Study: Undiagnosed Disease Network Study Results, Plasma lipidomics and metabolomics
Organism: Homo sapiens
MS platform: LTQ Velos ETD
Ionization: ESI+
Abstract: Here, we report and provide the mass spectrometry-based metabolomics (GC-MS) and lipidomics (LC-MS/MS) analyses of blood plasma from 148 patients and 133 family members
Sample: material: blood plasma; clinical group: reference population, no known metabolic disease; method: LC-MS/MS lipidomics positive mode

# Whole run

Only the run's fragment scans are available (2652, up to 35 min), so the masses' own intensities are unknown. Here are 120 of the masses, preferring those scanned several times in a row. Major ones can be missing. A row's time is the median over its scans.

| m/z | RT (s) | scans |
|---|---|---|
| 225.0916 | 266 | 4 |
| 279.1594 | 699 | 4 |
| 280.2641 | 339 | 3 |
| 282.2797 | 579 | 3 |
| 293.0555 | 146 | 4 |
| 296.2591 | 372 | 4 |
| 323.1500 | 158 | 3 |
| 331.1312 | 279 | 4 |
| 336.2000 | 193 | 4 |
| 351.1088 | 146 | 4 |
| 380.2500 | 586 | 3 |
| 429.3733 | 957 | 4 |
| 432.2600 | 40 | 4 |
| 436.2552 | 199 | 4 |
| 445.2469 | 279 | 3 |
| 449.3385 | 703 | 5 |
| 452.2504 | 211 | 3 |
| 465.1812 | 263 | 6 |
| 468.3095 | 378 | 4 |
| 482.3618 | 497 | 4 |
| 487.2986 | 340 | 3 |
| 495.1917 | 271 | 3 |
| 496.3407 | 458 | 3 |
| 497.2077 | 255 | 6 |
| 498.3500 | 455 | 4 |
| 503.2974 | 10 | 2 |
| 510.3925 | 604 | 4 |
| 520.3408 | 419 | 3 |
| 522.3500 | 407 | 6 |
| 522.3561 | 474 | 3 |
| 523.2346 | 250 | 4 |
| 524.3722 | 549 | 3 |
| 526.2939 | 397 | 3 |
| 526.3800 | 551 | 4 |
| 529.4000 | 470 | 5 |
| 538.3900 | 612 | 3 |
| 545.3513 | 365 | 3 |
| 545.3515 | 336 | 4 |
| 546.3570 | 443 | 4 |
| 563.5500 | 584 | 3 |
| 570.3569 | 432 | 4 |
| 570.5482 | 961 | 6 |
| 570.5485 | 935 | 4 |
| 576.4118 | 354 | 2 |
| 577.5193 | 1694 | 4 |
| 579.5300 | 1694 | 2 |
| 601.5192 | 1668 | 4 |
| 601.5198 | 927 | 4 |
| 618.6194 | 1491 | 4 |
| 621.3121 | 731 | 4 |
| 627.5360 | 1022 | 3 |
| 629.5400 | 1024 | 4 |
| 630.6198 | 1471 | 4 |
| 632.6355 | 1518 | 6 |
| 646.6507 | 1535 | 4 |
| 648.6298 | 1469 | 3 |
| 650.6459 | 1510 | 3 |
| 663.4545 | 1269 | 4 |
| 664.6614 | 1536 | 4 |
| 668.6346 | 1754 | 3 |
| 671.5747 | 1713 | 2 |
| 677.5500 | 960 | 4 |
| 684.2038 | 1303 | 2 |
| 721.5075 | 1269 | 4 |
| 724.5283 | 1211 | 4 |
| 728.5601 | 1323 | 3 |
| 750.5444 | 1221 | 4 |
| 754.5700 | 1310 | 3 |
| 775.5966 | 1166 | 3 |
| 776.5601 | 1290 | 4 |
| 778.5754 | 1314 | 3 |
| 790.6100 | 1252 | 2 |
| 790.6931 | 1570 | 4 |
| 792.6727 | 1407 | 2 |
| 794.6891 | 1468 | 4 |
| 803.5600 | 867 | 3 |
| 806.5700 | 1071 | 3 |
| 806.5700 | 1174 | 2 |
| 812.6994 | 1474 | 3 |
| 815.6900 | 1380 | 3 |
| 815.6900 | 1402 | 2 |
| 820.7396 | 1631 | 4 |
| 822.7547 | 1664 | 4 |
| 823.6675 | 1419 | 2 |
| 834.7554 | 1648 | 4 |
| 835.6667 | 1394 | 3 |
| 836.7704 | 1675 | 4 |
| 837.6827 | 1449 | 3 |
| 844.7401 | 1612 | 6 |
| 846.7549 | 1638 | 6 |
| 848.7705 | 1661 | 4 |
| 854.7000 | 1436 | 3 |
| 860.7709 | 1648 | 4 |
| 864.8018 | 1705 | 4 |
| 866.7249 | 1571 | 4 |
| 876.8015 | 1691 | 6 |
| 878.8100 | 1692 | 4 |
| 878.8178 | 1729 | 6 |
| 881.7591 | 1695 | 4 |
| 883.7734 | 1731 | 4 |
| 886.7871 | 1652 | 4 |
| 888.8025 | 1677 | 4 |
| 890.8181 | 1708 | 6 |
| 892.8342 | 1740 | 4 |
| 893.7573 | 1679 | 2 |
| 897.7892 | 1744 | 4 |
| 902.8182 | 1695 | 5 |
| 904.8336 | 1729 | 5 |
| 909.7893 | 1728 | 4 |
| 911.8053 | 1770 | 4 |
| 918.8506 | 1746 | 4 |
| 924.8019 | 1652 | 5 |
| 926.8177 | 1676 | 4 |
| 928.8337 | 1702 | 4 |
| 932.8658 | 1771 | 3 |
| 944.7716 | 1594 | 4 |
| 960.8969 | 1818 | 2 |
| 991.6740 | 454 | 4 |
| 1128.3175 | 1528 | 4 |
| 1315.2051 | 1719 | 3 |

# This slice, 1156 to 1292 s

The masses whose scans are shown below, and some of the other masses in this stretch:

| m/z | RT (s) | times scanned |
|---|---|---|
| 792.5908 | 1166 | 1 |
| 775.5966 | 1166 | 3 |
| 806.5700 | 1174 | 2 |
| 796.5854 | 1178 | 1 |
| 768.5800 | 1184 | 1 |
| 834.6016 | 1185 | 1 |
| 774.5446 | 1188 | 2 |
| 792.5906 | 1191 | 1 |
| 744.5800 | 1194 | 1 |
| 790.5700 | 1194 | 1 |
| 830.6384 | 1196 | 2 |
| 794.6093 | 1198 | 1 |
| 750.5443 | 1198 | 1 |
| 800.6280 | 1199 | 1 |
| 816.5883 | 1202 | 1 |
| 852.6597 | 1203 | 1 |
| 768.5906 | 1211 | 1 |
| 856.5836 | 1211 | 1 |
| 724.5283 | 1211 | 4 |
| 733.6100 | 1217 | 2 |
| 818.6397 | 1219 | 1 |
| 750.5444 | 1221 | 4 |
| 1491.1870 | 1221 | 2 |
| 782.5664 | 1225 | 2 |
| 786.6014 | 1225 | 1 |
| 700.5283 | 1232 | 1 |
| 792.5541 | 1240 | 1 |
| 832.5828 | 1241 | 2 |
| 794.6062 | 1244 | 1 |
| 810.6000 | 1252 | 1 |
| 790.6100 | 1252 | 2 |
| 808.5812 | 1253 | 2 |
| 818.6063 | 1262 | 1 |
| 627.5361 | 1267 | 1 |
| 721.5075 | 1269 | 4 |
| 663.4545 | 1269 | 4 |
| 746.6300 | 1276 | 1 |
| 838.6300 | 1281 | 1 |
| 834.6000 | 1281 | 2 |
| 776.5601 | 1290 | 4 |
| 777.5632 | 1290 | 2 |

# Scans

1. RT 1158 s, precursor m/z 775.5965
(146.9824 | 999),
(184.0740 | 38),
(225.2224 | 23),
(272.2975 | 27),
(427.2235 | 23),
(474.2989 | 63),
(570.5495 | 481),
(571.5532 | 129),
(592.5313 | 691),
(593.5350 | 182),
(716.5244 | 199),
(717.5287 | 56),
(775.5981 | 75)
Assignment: Best ion formula, uncertain: C42H84N2O8P+. Confidence 0.80. Class: Glycerophospholipids. A better scan would help confirm this.
Peak formulas, by exact mass: 474.2989 C24H45NO6P+; 592.5313 C37H70NO4+; 716.5244 C39H75NO8P+; 775.5981 C42H84N2O8P+ (precursor)

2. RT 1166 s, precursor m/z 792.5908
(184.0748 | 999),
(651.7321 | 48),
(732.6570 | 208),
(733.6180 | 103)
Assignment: Level 3: PC O-38:6 | C46H82NO7P | [M+H]+.

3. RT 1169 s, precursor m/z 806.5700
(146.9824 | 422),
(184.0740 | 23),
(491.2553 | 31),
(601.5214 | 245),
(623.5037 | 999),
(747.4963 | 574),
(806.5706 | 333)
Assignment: Likely the lipid PC 36:3 (C44H82NO8P, [M+Na]+). Confidence 0.83.
Peak formulas, by exact mass: 146.9824 C2H5NaO4P+; 601.5214 C39H69O4+; 747.4963 C41H73NaO8P+; 806.5706 C44H82NNaO8P+ (precursor)

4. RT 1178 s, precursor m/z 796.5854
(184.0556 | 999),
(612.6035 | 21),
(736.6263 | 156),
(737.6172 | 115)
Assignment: Best ion formula, uncertain: C45H83NO8P+. Some main peaks are unassigned, so the spectrum may be mixed.

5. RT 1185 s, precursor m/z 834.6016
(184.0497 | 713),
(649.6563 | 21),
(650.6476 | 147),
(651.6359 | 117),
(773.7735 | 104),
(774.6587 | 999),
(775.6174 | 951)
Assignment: Best ion formula, uncertain: C48H85NO8P+. Some main peaks are unassigned, so the spectrum may be mixed.

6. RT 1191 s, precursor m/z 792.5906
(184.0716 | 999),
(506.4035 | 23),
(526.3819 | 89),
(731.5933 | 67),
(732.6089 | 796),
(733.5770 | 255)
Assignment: Best ion formula, uncertain: C46H83NO7P+. Confidence 0.78. Class: Glycerophospholipids.
Peak formulas, by exact mass: 733.5770 C44H80NO5P+•

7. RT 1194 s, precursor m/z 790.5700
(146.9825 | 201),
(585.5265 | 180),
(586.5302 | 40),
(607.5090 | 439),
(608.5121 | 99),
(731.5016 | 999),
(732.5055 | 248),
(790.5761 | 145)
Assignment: Ion C44H82NNaO7P+, likely [M+Na]+ of C44H82NO7P; structure open. Confidence 0.73. Class: Glycerophospholipids.
Peak formulas, by exact mass: 146.9825 C2H5NaO4P+; 585.5265 C39H69O3+; 731.5016 C41H73NaO7P+; 790.5761 C44H82NNaO7P+ (precursor)

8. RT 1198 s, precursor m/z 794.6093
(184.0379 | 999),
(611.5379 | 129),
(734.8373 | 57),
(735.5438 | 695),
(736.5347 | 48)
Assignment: Ion C46H85NO7P+, likely [M+H]+ of C46H84NO7P; structure open. Confidence 0.78. Class: Glycerophospholipids. A better scan would help confirm this.
Peak formulas, by exact mass: 184.0379 C4H11NO5P+

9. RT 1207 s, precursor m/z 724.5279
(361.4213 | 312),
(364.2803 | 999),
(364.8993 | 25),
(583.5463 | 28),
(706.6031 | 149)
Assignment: Best ion formula, uncertain: C41H75NO7P+. A better scan would help confirm this.

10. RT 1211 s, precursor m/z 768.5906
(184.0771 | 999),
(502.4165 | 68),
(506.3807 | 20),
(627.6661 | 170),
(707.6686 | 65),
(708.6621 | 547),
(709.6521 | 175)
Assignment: Likely the lipid PC 36:2 (C44H84NO8P, [M+H-H2O]+). A better scan would help confirm this. Confidence 0.74.
Peak formulas, by exact mass: 184.0771 C12H10NO+

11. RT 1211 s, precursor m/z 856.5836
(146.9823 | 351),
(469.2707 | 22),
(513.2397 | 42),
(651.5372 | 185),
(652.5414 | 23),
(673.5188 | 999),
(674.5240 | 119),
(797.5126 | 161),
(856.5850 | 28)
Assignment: A weak lead: PC 40:6, C48H84NO8P, [M+Na]+. Confidence 0.61.
Peak formulas, by exact mass: 146.9823 C2H5NaO4P+; 513.2397 C27H39NaO6P+; 651.5372 C43H71O4+; 797.5126 C45H75NaO8P+; 856.5850 C48H84NNaO8P+ (precursor)

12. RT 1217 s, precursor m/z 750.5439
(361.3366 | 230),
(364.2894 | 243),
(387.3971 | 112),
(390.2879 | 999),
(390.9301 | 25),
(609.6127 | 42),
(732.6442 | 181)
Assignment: Best ion formula, uncertain: C43H77NO7P+. A better scan would help confirm this.

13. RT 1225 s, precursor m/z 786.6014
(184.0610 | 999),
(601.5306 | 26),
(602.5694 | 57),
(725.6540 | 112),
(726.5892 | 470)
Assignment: Best ion formula, uncertain: C44H85NO8P+. Confidence 0.73.
Peak formulas, by exact mass: 184.0610 C8H10NO4+; 602.5694 C43H72N+

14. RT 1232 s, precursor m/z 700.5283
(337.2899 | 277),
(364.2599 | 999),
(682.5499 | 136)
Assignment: Best ion formula, uncertain: C39H75NO7P+. A better scan would help confirm this.

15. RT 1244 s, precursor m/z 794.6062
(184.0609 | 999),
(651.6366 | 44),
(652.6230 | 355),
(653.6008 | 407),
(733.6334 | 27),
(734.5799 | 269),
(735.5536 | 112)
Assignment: Likely the lipid PC 38:3 (C46H86NO8P, [M+H-H2O]+). Confidence 0.70.
Peak formulas, by exact mass: 184.0609 C8H10NO4+; 652.6230 C41H82NO4+; 653.6008 C41H82O3P+

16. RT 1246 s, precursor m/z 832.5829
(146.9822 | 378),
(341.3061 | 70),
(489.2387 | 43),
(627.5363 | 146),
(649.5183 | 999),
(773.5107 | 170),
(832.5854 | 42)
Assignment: A weak lead: PC 38:4, C46H84NO8P, [M+Na]+. Confidence 0.50.
Peak formulas, by exact mass: 146.9822 C2H5NaO4P+; 341.3061 C21H41O3+; 489.2387 C25H39NaO6P+; 773.5107 C43H75NaO8P+; 832.5854 C46H84NNaO8P+ (precursor)

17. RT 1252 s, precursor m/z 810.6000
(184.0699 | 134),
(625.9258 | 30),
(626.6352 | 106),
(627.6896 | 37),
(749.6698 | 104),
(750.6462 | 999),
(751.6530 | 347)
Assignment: Best ion formula, uncertain: C46H85NO8P+. Some main peaks are unassigned, so the spectrum may be mixed.

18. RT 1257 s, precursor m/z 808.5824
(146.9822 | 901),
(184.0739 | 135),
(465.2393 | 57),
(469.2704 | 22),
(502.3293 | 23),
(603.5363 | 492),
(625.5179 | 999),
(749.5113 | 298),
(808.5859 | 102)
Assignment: Ion C44H84NNaO8P+, likely [M+Na]+ of C44H84NO8P; structure open. Confidence 0.70. Class: Glycerophospholipids.
Peak formulas, by exact mass: 146.9822 C2H5NaO4P+; 465.2393 C23H39NaO6P+; 749.5113 C41H75NaO8P+; 808.5859 C44H84NNaO8P+ (precursor)

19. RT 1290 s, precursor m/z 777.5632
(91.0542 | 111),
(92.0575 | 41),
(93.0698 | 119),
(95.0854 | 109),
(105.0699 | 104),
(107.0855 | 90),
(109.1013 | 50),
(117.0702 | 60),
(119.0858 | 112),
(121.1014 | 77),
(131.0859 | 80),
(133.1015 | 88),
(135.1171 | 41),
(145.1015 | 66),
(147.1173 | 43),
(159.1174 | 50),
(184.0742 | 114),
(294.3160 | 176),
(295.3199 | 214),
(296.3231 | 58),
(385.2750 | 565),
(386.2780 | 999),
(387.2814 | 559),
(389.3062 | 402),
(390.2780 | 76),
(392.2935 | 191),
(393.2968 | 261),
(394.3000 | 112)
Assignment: Best ion formula, uncertain: C45H79NO7P+. Confidence 0.87. Class: Glycerophospholipids. What was isolated is the M+1 isotope of that ion.

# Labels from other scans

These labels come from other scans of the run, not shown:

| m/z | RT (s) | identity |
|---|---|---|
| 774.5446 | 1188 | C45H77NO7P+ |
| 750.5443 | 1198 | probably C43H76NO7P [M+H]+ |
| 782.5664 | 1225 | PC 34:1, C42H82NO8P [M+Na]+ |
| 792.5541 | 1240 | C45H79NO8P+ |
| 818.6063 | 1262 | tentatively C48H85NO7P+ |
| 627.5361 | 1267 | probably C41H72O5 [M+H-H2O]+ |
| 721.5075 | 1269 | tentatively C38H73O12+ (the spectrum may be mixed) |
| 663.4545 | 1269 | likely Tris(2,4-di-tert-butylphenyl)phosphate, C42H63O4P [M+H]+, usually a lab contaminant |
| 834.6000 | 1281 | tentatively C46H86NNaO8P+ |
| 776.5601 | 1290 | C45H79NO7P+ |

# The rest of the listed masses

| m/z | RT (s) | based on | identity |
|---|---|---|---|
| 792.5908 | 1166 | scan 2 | PC O-38:6, C46H82NO7P [M+H]+ |
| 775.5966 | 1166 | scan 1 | tentatively C42H84N2O8P+ |
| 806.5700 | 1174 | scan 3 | likely PC 36:3, C44H82NO8P [M+Na]+ |
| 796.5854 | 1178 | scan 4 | tentatively C45H83NO8P+ (the spectrum may be mixed) |
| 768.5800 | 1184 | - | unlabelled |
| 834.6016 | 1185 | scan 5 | tentatively C48H85NO8P+ (the spectrum may be mixed) |
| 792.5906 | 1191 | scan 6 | tentatively C46H83NO7P+ |
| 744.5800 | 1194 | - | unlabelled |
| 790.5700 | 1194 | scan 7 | probably C44H82NO7P [M+Na]+ |
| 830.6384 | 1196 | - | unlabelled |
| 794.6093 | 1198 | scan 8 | probably C46H84NO7P [M+H]+ |
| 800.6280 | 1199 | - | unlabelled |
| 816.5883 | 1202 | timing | probably [M+Na]+ of the molecule that gives 794.6093 (C46H84NO7P) |
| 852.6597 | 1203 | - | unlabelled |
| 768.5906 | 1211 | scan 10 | likely PC 36:2, C44H84NO8P [M+H-H2O]+ |
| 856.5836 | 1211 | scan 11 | tentatively PC 40:6, C48H84NO8P [M+Na]+ |
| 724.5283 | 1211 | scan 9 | tentatively C41H75NO7P+ |
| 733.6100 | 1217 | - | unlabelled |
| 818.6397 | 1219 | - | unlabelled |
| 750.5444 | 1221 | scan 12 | tentatively C43H77NO7P+ |
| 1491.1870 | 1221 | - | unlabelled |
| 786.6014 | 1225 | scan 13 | tentatively C44H85NO8P+ |
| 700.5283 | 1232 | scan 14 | tentatively C39H75NO7P+ |
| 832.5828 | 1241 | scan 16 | tentatively PC 38:4, C46H84NO8P [M+Na]+ |
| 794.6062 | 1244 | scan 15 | likely PC 38:3, C46H86NO8P [M+H-H2O]+ |
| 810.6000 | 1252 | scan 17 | tentatively C46H85NO8P+ (the spectrum may be mixed) |
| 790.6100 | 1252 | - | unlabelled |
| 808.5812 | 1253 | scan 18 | probably C44H84NO8P [M+Na]+ |
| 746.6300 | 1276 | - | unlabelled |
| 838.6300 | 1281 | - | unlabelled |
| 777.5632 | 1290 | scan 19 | perhaps an isotope peak of C45H79NO7P+ |

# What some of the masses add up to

- At 1198 s, 2 masses probably come from one molecule, C46H84NO7P: 794.6093 [M+H]+ and 816.5883 [M+Na]+.